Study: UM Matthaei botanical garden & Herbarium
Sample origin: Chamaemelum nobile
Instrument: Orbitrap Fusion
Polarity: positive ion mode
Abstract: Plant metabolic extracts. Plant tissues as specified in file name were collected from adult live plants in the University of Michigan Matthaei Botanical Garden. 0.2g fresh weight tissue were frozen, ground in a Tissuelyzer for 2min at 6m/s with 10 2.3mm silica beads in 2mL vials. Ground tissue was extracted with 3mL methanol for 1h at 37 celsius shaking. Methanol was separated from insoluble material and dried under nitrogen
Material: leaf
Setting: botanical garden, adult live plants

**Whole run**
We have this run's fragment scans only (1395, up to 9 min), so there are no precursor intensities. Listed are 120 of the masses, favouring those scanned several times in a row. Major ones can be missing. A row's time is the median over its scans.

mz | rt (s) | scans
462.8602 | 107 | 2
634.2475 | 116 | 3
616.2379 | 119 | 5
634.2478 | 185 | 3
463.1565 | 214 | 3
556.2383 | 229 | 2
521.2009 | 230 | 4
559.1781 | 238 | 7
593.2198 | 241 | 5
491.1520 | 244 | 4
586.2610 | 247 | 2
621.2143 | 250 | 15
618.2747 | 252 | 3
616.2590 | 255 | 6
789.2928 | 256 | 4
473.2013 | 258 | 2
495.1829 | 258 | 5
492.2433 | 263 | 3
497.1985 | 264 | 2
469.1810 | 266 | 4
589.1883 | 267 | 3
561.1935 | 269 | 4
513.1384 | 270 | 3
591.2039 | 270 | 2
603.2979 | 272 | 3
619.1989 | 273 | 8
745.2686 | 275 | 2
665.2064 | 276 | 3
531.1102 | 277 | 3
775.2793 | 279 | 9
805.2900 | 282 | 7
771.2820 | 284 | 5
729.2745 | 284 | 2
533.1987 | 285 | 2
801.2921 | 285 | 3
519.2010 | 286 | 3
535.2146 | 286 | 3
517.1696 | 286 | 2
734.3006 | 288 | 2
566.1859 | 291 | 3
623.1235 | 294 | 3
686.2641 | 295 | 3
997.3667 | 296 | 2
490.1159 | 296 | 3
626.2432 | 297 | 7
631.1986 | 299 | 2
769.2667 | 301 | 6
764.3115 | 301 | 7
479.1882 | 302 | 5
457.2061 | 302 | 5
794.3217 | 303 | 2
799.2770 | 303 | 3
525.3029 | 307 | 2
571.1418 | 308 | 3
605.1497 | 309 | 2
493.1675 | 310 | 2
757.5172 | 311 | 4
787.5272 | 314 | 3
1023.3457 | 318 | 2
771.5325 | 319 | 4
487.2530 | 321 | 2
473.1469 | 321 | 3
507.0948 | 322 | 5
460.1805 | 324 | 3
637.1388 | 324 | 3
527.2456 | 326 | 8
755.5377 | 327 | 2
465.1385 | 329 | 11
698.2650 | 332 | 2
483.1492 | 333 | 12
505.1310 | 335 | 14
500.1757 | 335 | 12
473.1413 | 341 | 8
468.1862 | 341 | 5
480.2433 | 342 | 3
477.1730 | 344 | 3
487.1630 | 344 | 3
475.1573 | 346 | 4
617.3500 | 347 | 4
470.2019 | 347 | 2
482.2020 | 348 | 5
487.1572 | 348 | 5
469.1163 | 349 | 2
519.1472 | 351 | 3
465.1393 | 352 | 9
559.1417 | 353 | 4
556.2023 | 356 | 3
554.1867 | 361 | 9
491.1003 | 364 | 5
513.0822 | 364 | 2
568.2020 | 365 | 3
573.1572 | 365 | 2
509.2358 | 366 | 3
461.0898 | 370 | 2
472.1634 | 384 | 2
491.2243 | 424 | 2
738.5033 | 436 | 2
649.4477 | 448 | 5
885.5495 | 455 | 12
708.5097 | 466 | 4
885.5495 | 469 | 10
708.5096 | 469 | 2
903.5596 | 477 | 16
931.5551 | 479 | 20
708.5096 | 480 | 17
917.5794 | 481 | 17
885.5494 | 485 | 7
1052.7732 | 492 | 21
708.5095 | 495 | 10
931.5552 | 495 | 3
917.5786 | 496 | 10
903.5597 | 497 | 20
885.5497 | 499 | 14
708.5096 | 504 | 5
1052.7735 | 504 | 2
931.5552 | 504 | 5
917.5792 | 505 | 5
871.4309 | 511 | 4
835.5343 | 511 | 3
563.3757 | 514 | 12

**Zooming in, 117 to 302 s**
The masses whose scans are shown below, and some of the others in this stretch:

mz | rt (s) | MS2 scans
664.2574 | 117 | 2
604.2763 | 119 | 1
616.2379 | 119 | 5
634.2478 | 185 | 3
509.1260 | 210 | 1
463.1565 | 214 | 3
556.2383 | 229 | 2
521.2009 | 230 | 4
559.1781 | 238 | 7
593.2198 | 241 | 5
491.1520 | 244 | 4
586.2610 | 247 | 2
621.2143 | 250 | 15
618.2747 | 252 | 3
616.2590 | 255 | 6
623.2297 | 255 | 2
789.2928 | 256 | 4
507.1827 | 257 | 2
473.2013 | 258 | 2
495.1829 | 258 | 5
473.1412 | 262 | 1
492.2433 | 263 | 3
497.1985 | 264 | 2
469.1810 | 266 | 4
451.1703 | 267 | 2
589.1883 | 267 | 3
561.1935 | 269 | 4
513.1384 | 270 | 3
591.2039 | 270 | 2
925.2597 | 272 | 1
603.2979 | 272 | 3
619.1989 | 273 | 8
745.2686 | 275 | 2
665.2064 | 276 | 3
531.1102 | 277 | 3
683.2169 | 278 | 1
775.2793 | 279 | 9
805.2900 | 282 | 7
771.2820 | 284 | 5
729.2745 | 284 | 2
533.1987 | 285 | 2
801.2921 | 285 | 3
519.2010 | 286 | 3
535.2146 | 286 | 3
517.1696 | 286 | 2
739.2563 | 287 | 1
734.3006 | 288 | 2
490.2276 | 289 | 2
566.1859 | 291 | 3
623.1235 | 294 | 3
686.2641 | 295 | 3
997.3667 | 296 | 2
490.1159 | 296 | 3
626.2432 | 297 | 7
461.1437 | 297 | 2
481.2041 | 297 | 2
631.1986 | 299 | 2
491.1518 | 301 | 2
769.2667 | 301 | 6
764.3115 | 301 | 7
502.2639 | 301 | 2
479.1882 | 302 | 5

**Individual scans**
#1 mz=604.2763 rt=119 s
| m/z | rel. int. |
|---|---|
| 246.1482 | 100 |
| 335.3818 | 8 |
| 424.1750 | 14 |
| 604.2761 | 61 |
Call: Tentative formulas, best first: C31H42NO11+, score 0.35; C32H46NO6S2+, score 0.09.

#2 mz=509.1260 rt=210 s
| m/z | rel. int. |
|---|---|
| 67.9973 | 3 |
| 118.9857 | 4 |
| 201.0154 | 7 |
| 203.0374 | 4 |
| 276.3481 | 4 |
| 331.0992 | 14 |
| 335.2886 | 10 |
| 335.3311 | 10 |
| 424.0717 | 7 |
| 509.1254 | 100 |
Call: Best ion formula, uncertain: C21H26NaO13+.

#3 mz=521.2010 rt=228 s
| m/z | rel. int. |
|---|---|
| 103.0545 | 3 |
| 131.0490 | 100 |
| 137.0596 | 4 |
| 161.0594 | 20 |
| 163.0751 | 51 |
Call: Ion formula C26H33O11+; adduct and structure open. Estimated probability 1.00.
Peaks: 131.0490: C9H7O+ | 161.0594: C10H9O2+ | 163.0751: C10H11O2+

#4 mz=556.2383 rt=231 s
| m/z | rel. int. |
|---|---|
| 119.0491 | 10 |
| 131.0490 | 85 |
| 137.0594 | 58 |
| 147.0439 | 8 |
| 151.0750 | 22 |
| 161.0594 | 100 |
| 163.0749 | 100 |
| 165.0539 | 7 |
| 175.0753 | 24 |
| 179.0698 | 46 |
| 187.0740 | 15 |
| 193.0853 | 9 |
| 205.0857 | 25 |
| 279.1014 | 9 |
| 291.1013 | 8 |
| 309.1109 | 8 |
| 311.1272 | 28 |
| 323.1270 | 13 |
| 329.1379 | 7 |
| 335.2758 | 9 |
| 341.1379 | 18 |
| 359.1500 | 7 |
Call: [M+NH4]+ of C26H34O12; a weak lead is COc1cc(C(OC2OC(CO)C(O)C(O)C2O)C(CO)Oc2ccc(C=CCO)cc2OC)ccc1O or something close to it. Estimated probability 0.53.
Peaks: 119.0491: C8H7O+ | 131.0490: C9H7O+ | 137.0594: C8H9O2+ | 147.0439: C9H7O2+ | 151.0750: C9H11O2+ | 161.0594: C10H9O2+ | 163.0749: C10H11O2+ | 165.0539: C9H9O3+ | 175.0753: C11H11O2+ | 179.0698: C10H11O3+ | 193.0853: C11H13O3+ | 205.0857: C12H13O3+ | 279.1014: C18H15O3+ | 291.1013: C19H15O3+ | 329.1379: C19H21O5+ | 359.1500: C20H23O6+ (loss of C6H15NO6)

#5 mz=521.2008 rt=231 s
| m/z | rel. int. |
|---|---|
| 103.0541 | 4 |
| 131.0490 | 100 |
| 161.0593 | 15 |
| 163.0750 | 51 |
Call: Appears at about the same time as scan 4, and together they fit one molecule, C26H34O12, as [M+NH4]+ there and [M+H-H2O]+ here. So this ion is probably C26H33O11+.
Peaks: 103.0541: C8H7+ | 131.0490: C9H7O+ | 161.0593: C10H9O2+ | 163.0750: C10H11O2+

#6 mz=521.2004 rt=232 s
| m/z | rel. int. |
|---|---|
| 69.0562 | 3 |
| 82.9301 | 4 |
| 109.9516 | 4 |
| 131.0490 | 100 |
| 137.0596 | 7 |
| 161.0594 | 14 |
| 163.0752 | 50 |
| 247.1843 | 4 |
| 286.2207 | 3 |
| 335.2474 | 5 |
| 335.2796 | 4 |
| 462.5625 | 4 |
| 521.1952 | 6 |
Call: Comes out with scan 4, and the two masses fit one molecule, C26H34O12, as [M+NH4]+ there and [M+H-H2O]+ here. That would make the ion C26H33O11+.
Peaks: 131.0490: C9H7O+ | 137.0596: C8H9O2+ | 161.0594: C10H9O2+ | 163.0752: C10H11O2+

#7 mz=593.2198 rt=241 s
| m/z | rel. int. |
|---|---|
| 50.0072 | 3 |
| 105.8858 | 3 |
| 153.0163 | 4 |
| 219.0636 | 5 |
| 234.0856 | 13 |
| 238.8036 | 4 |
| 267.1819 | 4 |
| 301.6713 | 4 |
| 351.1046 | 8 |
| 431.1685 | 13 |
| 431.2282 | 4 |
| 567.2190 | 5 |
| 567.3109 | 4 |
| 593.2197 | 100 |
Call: Ion formula C27H38NaO13+; adduct and structure open. Estimated probability 0.92.
Chance of each structure for C27H38O13 [M+Na]+: 0.17 COc1cc(C(O)C(CO)Oc2c(OC)cc(CCCO)cc2OC)ccc1OC1OC(CO)C(O)C(O)C1O | 0.83 not listed
Peaks: 153.0163: C5H6NaO4+ | 219.0636: C10H12NaO4+ | 234.0856: C11H15NaO4+• | 351.1046: C15H20NaO8+ | 431.1685: C21H28NaO8+ (loss of C6H10O5) | 431.2282: C21H35O9+ (loss of C6H3NaO4) | 593.2197: precursor

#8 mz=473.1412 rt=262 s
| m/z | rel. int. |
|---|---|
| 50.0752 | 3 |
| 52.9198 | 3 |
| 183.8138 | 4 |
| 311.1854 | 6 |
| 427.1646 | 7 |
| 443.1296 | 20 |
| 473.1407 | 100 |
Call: Best ion formula, uncertain: C22H26NaO10+. Another ion of the same compound would help confirm this.

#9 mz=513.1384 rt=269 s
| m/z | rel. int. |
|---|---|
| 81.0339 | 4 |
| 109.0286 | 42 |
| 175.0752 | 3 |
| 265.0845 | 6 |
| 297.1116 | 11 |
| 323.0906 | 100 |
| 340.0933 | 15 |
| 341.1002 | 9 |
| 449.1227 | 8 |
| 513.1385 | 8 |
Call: Best ion formula, uncertain: C26H25O11+. Estimated probability 0.51.
Peaks: 109.0286: C6H5O2+ | 297.1116: C18H17O4+ | 323.0906: C19H15O5+ (loss of C7H10O6) | 340.0933: C19H16O6+• | 449.1227: C25H21O8+ (loss of CH2O2 + H2O) | 513.1385: precursor

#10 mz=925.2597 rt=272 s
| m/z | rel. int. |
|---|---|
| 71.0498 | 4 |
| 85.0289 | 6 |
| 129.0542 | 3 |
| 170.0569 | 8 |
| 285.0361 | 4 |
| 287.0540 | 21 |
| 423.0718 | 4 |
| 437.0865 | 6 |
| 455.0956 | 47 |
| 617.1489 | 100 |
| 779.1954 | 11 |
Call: Best ion formula, uncertain: C39H50NaO24+. Another ion of the same compound would help confirm this. Estimated probability 0.71.
Peaks: 71.0498: C4H7O+ | 85.0289: C4H5O2+

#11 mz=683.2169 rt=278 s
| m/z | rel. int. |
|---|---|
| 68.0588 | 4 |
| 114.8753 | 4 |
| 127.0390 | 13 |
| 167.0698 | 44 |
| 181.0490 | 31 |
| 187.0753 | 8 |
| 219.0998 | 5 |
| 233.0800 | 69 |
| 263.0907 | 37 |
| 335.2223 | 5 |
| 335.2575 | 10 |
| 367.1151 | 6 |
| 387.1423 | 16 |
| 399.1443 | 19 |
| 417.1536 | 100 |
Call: Ion C31H39O17+, likely [M+H]+ of C31H38O17; structure open. Estimated probability 0.99. Class: Lignan glycosides.
Peaks: 127.0390: C6H7O3+ | 167.0698: C9H11O3+ | 181.0490: C9H9O4+ | 187.0753: C12H11O2+ | 233.0800: C13H13O4+ | 263.0907: C14H15O5+ | 335.2223: C20H31O4+ | 387.1423: C21H23O7+ | 399.1443: C22H23O7+ | 417.1536: C22H25O8+

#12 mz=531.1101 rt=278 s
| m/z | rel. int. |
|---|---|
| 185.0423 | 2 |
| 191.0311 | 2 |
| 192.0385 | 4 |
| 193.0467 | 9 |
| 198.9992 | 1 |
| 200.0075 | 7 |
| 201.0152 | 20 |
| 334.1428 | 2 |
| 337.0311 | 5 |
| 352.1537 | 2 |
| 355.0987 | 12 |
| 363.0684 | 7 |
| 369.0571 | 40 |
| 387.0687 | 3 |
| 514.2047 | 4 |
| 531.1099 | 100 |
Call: Ion C23H24NaO13+, likely [M+Na]+ of C23H24O13; structure open. Estimated probability 0.96.
Peaks: 185.0423: C6H10NaO5+ | 191.0311: C8H8NaO4+ | 192.0385: C8H9NaO4+• | 193.0467: C8H10NaO4+ | 200.0075: C9H5NaO4+• | 201.0152: C9H6NaO4+ | 337.0311: C16H10NaO7+ (loss of C7H14O6) | 363.0684: C15H16NaO9+ (loss of C8H8O4) | 369.0571: C17H14NaO8+ (loss of C6H10O5) | 387.0687: C17H16NaO9+ (loss of C6H8O4) | 531.1099: precursor

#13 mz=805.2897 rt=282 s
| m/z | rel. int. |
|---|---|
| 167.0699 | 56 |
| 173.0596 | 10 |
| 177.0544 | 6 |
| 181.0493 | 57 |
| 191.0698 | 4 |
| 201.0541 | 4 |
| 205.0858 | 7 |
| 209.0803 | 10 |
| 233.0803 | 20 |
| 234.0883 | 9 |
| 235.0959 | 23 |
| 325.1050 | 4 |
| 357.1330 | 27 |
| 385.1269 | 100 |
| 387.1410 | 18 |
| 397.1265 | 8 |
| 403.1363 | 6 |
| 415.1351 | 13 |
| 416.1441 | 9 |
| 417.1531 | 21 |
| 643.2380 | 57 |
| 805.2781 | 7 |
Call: Ion formula C39H49O18+; adduct and structure open. Estimated probability 0.94.
Peaks: 167.0699: C9H11O3+ | 173.0596: C11H9O2+ | 177.0544: C10H9O3+ | 181.0493: C9H9O4+ | 201.0541: C12H9O3+ | 205.0858: C12H13O3+ | 209.0803: C11H13O4+ | 233.0803: C13H13O4+ | 235.0959: C13H15O4+ | 357.1330: C20H21O6+ | 385.1269: C21H21O7+ | 397.1265: C22H21O7+ | 415.1351: C29H19O3+ | 417.1531: C22H25O8+ | 643.2380: C33H39O13+ (loss of C6H10O5)

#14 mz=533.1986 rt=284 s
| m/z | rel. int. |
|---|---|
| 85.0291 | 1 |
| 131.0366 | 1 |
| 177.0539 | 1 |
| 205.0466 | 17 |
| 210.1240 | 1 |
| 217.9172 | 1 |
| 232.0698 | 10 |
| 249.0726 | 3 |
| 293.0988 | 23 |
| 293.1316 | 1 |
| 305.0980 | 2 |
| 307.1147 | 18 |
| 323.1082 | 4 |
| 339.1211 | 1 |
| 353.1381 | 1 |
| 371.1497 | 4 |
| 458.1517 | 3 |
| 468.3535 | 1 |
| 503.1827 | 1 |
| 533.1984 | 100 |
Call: Ion C25H34NaO11+, likely [M+Na]+ of C25H34O11; structure open. Estimated probability 0.96.
Chance of each structure for C25H34O11 [M+Na]+: 0.14 COc1cc(C(O)C(CO)Oc2c(OC)cc(C=CCO)cc2OC)cc(OC)c1OC(CO)CO (in silico) | 0.86 not listed
Peaks: 85.0291: C4H5O2+ | 177.0539: C10H9O3+ | 205.0466: C9H10NaO4+ | 232.0698: C11H13NaO4+• | 249.0726: C11H14NaO5+ | 293.0988: C13H18NaO6+ | 307.1147: C14H20NaO6+ | 339.1211: C18H20NaO5+ (loss of C7H14O6) | 353.1381: C19H22NaO5+ (loss of C6H12O6) | 371.1497: C21H23O6+ | 533.1984: precursor

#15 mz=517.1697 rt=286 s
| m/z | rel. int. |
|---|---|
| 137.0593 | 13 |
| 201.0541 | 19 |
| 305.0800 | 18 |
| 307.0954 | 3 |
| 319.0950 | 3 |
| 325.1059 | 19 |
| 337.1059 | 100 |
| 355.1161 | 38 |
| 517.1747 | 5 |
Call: Ion formula C26H29O11+; adduct and structure open. Estimated probability 0.99.
Peaks: 137.0593: C8H9O2+ | 201.0541: C12H9O3+ | 305.0800: C19H13O4+ | 325.1059: C19H17O5+ (loss of C7H12O6) | 337.1059: C20H17O5+ (loss of C6H12O6) | 517.1747: precursor

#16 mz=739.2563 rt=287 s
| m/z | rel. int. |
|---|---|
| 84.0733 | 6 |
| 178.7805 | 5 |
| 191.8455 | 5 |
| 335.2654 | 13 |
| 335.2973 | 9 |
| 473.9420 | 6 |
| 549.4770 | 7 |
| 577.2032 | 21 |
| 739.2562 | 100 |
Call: Ion formula C36H44NaO15+; adduct and structure open. Another ion of the same compound would help confirm this.

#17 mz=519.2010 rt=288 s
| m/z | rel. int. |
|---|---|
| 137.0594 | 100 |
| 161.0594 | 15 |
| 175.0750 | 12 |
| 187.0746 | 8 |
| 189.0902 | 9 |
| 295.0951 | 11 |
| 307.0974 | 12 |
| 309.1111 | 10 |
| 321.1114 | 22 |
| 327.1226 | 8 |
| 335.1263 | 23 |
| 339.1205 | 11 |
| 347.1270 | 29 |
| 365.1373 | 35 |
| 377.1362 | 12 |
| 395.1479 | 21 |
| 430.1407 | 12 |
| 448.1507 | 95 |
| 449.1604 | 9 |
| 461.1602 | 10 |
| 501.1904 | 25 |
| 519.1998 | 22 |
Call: Ion formula C30H31O8+; adduct and structure open. Estimated probability 0.93.
Peaks: 137.0594: C8H9O2+ | 161.0594: C10H9O2+ | 175.0750: C11H11O2+ | 187.0746: C12H11O2+ | 189.0902: C12H13O2+ | 307.0974: C19H15O4+ | 309.1111: C19H17O4+ | 321.1114: C20H17O4+ (loss of C10H14O4) | 327.1226: C19H19O5+ (loss of C11H12O3) | 335.1263: C21H19O4+ (loss of C9H12O4) | 347.1270: C22H19O4+ (loss of C8H12O4) | 365.1373: C22H21O5+ (loss of C8H10O3) | 395.1479: C23H23O6+ (loss of C7H8O2) | 430.1407: C26H22O6+• | 448.1507: C26H24O7+• | 449.1604: C26H25O7+ (loss of C4H6O) | 461.1602: C27H25O7+ (loss of C3H6O) | 501.1904: C30H29O7+ (loss of H2O) | 519.1998: precursor

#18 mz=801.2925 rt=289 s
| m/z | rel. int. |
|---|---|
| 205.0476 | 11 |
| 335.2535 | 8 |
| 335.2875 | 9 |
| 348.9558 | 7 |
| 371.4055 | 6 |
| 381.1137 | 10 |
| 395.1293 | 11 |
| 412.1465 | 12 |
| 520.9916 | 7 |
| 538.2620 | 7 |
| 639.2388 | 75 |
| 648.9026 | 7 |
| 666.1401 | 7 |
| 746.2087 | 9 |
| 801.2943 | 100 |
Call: Ion C38H50NaO17+, likely [M+Na]+ of C38H50O17; structure open. Estimated probability 0.93.
Chance of each structure for C38H50O17 [M+Na]+: 0.14 COc1cc(C2Oc3c(OC)cc(CCCO)cc3C2CO)cc(OC)c1OC(CO)C(O)c1cc(OC)c(OC2OC(CO)C(O)C(O)C2O)c(OC)c1 (in silico) | 0.86 not listed
Peaks: 205.0476: C9H10NaO4+ | 381.1137: C25H17O4+ | 395.1293: C26H19O4+ | 412.1465: C30H20O2+• | 639.2388: C32H40NaO12+ (loss of C6H10O5) | 801.2943: precursor

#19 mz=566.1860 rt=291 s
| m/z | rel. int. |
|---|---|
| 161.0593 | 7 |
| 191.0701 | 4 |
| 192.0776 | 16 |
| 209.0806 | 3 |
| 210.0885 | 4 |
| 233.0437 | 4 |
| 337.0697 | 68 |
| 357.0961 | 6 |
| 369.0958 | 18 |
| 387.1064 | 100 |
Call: Ion C26H32NO13+, likely [M+NH4]+ of C26H28O13; structure open. Estimated probability 1.00.
Peaks: 161.0593: C10H9O2+ | 191.0701: C11H11O3+ | 192.0776: C11H12O3+• | 357.0961: C19H17O7+ | 369.0958: C20H17O7+ (loss of C6H15NO6) | 387.1064: C20H19O8+ (loss of C6H13NO5)

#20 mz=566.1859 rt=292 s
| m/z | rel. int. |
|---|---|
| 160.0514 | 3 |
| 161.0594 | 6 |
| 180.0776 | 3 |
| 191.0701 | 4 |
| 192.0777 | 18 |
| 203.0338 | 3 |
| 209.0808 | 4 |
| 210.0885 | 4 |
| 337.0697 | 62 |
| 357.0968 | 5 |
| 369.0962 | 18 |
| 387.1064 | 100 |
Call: Ion C26H32NO13+, likely [M+NH4]+ of C26H28O13; structure open. Estimated probability 1.00.
Peaks: 161.0594: C10H9O2+ | 191.0701: C11H11O3+ | 192.0777: C11H12O3+• | 357.0968: C19H17O7+ | 369.0962: C20H17O7+ (loss of C6H15NO6) | 387.1064: C20H19O8+ (loss of C6H13NO5)

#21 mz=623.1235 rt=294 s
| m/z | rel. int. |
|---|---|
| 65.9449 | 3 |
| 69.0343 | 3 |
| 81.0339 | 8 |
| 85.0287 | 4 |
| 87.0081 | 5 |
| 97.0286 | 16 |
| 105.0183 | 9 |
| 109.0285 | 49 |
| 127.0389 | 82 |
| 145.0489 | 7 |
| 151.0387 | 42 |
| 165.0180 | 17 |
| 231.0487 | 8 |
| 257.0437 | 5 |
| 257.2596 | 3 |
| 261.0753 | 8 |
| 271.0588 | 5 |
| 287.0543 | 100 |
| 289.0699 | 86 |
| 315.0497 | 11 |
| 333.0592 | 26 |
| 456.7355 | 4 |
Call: Best ion formula, uncertain: C27H27O17+. Estimated probability 0.71.
Peaks: 81.0339: C5H5O+ | 87.0081: C3H3O3+ | 97.0286: C5H5O2+ | 105.0183: C3H5O4+ | 109.0285: C6H5O2+ | 127.0389: C6H7O3+ | 145.0489: C6H9O4+ | 151.0387: C8H7O3+ | 165.0180: C8H5O4+ | 257.0437: C14H9O5+ | 261.0753: C14H13O5+ | 287.0543: C15H11O6+ | 289.0699: C15H13O6+ | 315.0497: C16H11O7+ | 333.0592: C16H13O8+

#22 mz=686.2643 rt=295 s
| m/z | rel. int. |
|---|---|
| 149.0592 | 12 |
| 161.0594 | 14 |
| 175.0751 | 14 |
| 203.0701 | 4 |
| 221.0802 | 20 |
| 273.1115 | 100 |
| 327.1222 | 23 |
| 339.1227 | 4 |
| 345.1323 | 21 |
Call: Ion C31H44NO16+, likely [M+NH4]+ of C31H40O16; structure open. Estimated probability 0.99.
Chance of each structure for C31H40O16 [M+NH4]+: 0.07 COc1cc(C2Oc3c(OC4OC(CO)C(O)C(O)C4O)cc(CCC=O)cc3C2CO)ccc1OC1OC(CO)C(O)C(O)C1O (in silico) | 0.06 COc1cc(C2Oc3c(OC)cc(C=COC4OC(CO)C(O)C(O)C4O)cc3C2CO)ccc1OC1OC(CO)C(O)C(O)C1O | 0.87 not listed
Peaks: 149.0592: C9H9O2+ | 161.0594: C10H9O2+ | 175.0751: C11H11O2+ | 221.0802: C12H13O4+ | 273.1115: C16H17O4+ | 327.1222: C19H19O5+ | 345.1323: C19H21O6+

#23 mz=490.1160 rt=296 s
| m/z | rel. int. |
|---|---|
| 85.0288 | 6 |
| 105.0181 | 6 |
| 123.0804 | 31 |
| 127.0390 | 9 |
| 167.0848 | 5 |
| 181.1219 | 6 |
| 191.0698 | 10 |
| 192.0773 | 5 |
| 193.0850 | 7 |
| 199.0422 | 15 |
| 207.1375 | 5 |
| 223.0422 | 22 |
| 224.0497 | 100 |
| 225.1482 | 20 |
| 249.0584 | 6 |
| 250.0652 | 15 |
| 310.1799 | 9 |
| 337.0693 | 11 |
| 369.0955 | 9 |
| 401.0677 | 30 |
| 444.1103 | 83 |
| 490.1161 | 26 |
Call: Mass differences fit CH2O2 to 444.1103. Tentative formulas, best first: C23H24NO9S+, score 0.63. If right, neutral C23H23NO9S, [M+H]+. Assuming C23H24NO9S+: assigned product ions: 444.1103 C22H22NO7S+, 401.0677 C20H17O7S+, 369.0955 C20H17O7+, 337.0693 C19H13O6+, 310.1799 C20H24NO2+, 249.0584 C13H13O3S+, 223.0422 C11H11O3S+, 207.1375 C13H19O2+, 199.0422 C9H11O3S+, 191.0698 C11H11O3+, 181.1219 C11H17O2+, 167.0848 C13H11+, 127.0390 C6H7O3+, 123.0804 C8H11O+, 105.0181 C3H5O4+, 85.0288 C4H5O2+.

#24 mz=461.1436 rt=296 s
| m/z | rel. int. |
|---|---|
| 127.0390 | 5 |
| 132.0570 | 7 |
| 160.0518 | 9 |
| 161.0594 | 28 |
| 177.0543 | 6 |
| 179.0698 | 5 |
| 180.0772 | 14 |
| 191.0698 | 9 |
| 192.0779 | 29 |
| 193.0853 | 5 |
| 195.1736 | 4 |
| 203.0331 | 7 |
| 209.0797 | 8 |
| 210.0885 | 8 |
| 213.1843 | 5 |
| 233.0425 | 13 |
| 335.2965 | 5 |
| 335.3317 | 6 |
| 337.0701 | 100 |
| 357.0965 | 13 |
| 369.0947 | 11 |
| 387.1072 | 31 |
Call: Ion C23H25O10+, likely [M+H]+ of C23H24O10; structure open.

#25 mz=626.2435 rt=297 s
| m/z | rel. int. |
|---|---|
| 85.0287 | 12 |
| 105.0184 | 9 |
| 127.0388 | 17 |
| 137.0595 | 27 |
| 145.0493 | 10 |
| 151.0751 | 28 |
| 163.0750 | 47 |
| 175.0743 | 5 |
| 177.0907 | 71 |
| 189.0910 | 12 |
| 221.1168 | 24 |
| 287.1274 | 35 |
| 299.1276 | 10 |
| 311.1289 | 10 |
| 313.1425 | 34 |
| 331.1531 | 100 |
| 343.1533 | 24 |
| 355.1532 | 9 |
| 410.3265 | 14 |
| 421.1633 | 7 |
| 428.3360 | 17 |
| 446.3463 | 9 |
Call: Ion C29H40NO14+, likely [M+NH4]+ of C29H36O14; structure open. Estimated probability 0.96.
Chance of each structure for C29H36O14 [M+NH4]+: 0.12 COc1cc(C2Oc3c(OC)cc(CCCO)cc3C2COC2OC(COC(=O)CC(=O)O)C(O)C(O)C2O)ccc1O (in silico) | 0.88 not listed
Peaks: 85.0287: C4H5O2+ | 105.0184: C3H5O4+ | 127.0388: C6H7O3+ | 137.0595: C8H9O2+ | 145.0493: C6H9O4+ | 151.0751: C9H11O2+ | 163.0750: C10H11O2+ | 177.0907: C11H13O2+ | 189.0910: C12H13O2+ | 221.1168: C13H17O3+ | 287.1274: C17H19O4+ | 299.1276: C18H19O4+ | 311.1289: C19H19O4+ | 313.1425: C19H21O4+ | 331.1531: C19H23O5+ | 343.1533: C20H23O5+ | 355.1532: C21H23O5+

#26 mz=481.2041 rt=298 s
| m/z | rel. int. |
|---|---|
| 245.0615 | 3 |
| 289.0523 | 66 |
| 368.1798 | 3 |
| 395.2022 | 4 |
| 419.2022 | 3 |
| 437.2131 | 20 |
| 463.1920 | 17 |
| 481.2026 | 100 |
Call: Ion C22H34NaO10+, likely [M+Na]+ of C22H34O10; structure open. Estimated probability 0.99.
Chance of each structure for C22H34O10 [M+Na]+: 0.10 CC1=CC(O)CC(C)(C)C1C=CC(C)OC1OC(COC(=O)CC(=O)O)C(O)C(O)C1O (in silico) | 0.04 CC1=C(C=CC(C)O)C(C)(C)CC(OC2OC(COC(=O)CC(=O)O)C(O)C(O)C2O)C1 (in silico) | 0.86 not listed
Peaks: 289.0523: C9H14NaO9+ (loss of C13H20O) | 437.2131: C21H34NaO8+ (loss of CO2) | 463.1920: C22H32NaO9+ (loss of H2O) | 481.2026: precursor

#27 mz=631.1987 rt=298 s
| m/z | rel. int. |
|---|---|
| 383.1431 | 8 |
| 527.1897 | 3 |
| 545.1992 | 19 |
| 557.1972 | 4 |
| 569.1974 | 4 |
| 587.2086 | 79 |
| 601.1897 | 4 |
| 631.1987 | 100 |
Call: Comes out with scan 25, and together they fit one molecule, C29H36O14, as [M+NH4]+ there and [M+Na]+ here. That would make the ion C29H36NaO14+.
Peaks: 545.1992: C26H34NaO11+ (loss of C3H2O3) | 557.1972: C27H34NaO11+ (loss of C2H2O3) | 569.1974: C28H34NaO11+ (loss of CH2O3) | 587.2086: C28H36NaO12+ (loss of CO2) | 601.1897: C28H34NaO13+ (loss of CH2O) | 631.1987: precursor

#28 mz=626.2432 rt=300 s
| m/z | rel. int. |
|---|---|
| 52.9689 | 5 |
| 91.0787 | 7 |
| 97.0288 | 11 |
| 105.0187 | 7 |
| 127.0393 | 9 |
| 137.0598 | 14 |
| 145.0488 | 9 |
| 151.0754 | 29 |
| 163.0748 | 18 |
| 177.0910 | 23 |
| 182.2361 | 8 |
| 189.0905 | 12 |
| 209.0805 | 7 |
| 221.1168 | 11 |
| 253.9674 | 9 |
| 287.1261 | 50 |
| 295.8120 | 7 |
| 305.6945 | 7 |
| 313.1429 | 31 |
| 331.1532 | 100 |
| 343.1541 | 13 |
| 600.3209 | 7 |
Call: Ion C29H40NO14+, likely [M+NH4]+ of C29H36O14; structure open. Estimated probability 0.94.
Chance of each structure for C29H36O14 [M+NH4]+: 0.12 COc1cc(C2Oc3c(OC)cc(CCCO)cc3C2COC2OC(COC(=O)CC(=O)O)C(O)C(O)C2O)ccc1O (in silico) | 0.88 not listed
Peaks: 97.0288: C5H5O2+ | 105.0187: C3H5O4+ | 127.0393: C6H7O3+ | 137.0598: C8H9O2+ | 145.0488: C6H9O4+ | 151.0754: C9H11O2+ | 163.0748: C10H11O2+ | 177.0910: C11H13O2+ | 189.0905: C12H13O2+ | 209.0805: C11H13O4+ | 221.1168: C13H17O3+ | 313.1429: C19H21O4+ | 331.1532: C19H23O5+ | 343.1541: C20H23O5+

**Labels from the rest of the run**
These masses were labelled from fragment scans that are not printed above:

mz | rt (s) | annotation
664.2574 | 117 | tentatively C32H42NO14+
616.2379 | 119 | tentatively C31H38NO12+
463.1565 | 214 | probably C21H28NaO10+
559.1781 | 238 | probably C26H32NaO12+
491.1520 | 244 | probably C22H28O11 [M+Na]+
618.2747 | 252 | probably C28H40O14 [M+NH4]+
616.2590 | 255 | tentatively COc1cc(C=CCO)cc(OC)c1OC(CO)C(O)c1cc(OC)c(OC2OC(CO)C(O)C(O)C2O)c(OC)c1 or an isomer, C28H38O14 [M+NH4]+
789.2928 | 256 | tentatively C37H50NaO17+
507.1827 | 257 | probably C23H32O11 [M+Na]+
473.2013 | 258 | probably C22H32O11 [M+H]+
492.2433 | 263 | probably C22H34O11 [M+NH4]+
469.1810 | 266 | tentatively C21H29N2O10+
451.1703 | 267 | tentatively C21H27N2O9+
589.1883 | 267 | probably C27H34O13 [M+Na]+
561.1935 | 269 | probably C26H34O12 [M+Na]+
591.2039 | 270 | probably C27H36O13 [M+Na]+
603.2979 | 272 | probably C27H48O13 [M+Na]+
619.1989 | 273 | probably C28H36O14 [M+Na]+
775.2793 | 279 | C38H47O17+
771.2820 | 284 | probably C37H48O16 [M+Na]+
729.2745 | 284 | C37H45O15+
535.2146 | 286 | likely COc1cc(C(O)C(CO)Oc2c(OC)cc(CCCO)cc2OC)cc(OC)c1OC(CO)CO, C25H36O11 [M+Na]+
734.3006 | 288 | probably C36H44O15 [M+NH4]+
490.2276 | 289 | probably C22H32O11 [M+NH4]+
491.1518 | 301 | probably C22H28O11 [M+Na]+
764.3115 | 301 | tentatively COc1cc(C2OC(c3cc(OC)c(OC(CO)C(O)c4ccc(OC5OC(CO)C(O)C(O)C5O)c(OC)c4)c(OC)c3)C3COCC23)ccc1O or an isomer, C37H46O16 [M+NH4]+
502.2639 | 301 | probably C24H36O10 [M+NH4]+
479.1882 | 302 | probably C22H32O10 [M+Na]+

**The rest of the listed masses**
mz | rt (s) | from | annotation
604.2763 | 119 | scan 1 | not assigned
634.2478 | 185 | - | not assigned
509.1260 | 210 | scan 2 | tentatively C21H26NaO13+
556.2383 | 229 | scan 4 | tentatively COc1cc(C(OC2OC(CO)C(O)C(O)C2O)C(CO)Oc2ccc(C=CCO)cc2OC)ccc1O or an isomer, C26H34O12 [M+NH4]+
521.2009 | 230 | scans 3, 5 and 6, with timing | probably [M+H-H2O]+ of the molecule that gives 556.2383 (C26H34O12)
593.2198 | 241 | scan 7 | C27H38NaO13+
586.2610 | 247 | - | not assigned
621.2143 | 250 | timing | probably [M+Na]+ of the molecule that gives 616.2590 (C28H38O14)
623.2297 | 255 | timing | probably [M+Na]+ of the molecule that gives 618.2747 (C28H40O14)
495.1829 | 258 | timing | probably [M+Na]+ of the molecule that gives 473.2013 (C22H32O11)
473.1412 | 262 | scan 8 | tentatively C22H26NaO10+
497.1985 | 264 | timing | probably [M+Na]+ of the molecule that gives 492.2433 (C22H34O11)
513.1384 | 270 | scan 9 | tentatively C26H25O11+
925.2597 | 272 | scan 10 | tentatively C39H50NaO24+
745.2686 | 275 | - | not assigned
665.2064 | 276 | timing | probably [M+H-H2O]+ of the molecule that gives 683.2169 (C31H38O17)
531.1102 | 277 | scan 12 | probably C23H24O13 [M+Na]+
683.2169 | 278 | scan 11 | probably C31H38O17 [M+H]+
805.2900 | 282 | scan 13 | C39H49O18+
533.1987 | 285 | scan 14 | probably C25H34O11 [M+Na]+
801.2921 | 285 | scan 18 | probably C38H50O17 [M+Na]+
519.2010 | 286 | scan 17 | C30H31O8+
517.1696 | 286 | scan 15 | C26H29O11+
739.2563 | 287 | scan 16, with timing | probably [M+Na]+ of the molecule that gives 734.3006 (C36H44O15)
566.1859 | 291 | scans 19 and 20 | probably C26H28O13 [M+NH4]+
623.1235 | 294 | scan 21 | tentatively C27H27O17+
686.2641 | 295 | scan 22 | probably C31H40O16 [M+NH4]+
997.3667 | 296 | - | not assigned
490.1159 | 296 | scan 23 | not assigned
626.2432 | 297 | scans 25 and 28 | probably C29H36O14 [M+NH4]+
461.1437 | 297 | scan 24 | probably C23H24O10 [M+H]+
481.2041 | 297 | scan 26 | probably C22H34O10 [M+Na]+
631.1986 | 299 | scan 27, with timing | probably [M+Na]+ of the molecule that gives 626.2432 (C29H36O14)
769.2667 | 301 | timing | probably [M+Na]+ of the molecule that gives 764.3115 (C37H46O16)

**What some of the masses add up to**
- At 229 s, 2 masses probably come from one molecule, tentatively COc1cc(C(OC2OC(CO)C(O)C(O)C2O)C(CO)Oc2ccc(C=CCO)cc2OC)ccc1O or an isomer (C26H34O12): 556.2383 [M+NH4]+ and 521.2009 [M+H-H2O]+.
- At 252 s, 2 masses probably come from one molecule, C28H40O14: 618.2747 [M+NH4]+ and 623.2297 [M+Na]+.
- At 255 s, 2 masses probably come from one molecule, tentatively COc1cc(C=CCO)cc(OC)c1OC(CO)C(O)c1cc(OC)c(OC2OC(CO)C(O)C(O)C2O)c(OC)c1 or an isomer (C28H38O14): 616.2590 [M+NH4]+ and 621.2143 [M+Na]+.
- At 258 s, 2 masses probably come from one molecule, C22H32O11: 473.2013 [M+H]+ and 495.1829 [M+Na]+.
- At 263 s, 2 masses probably come from one molecule, C22H34O11: 492.2433 [M+NH4]+ and 497.1985 [M+Na]+.
- At 278 s, 2 masses probably come from one molecule, C31H38O17: 683.2169 [M+H]+ and 665.2064 [M+H-H2O]+.
- At 288 s, 2 masses probably come from one molecule, C36H44O15: 734.3006 [M+NH4]+ and 739.2563 [M+Na]+.
- At 297 s, 2 masses probably come from one molecule, C29H36O14: 626.2432 [M+NH4]+ and 631.1986 [M+Na]+.
- At 301 s, 2 masses probably come from one molecule, tentatively COc1cc(C2OC(c3cc(OC)c(OC(CO)C(O)c4ccc(OC5OC(CO)C(O)C(O)C5O)c(OC)c4)c(OC)c3)C3COCC23)ccc1O or an isomer (C37H46O16): 764.3115 [M+NH4]+ and 769.2667 [M+Na]+.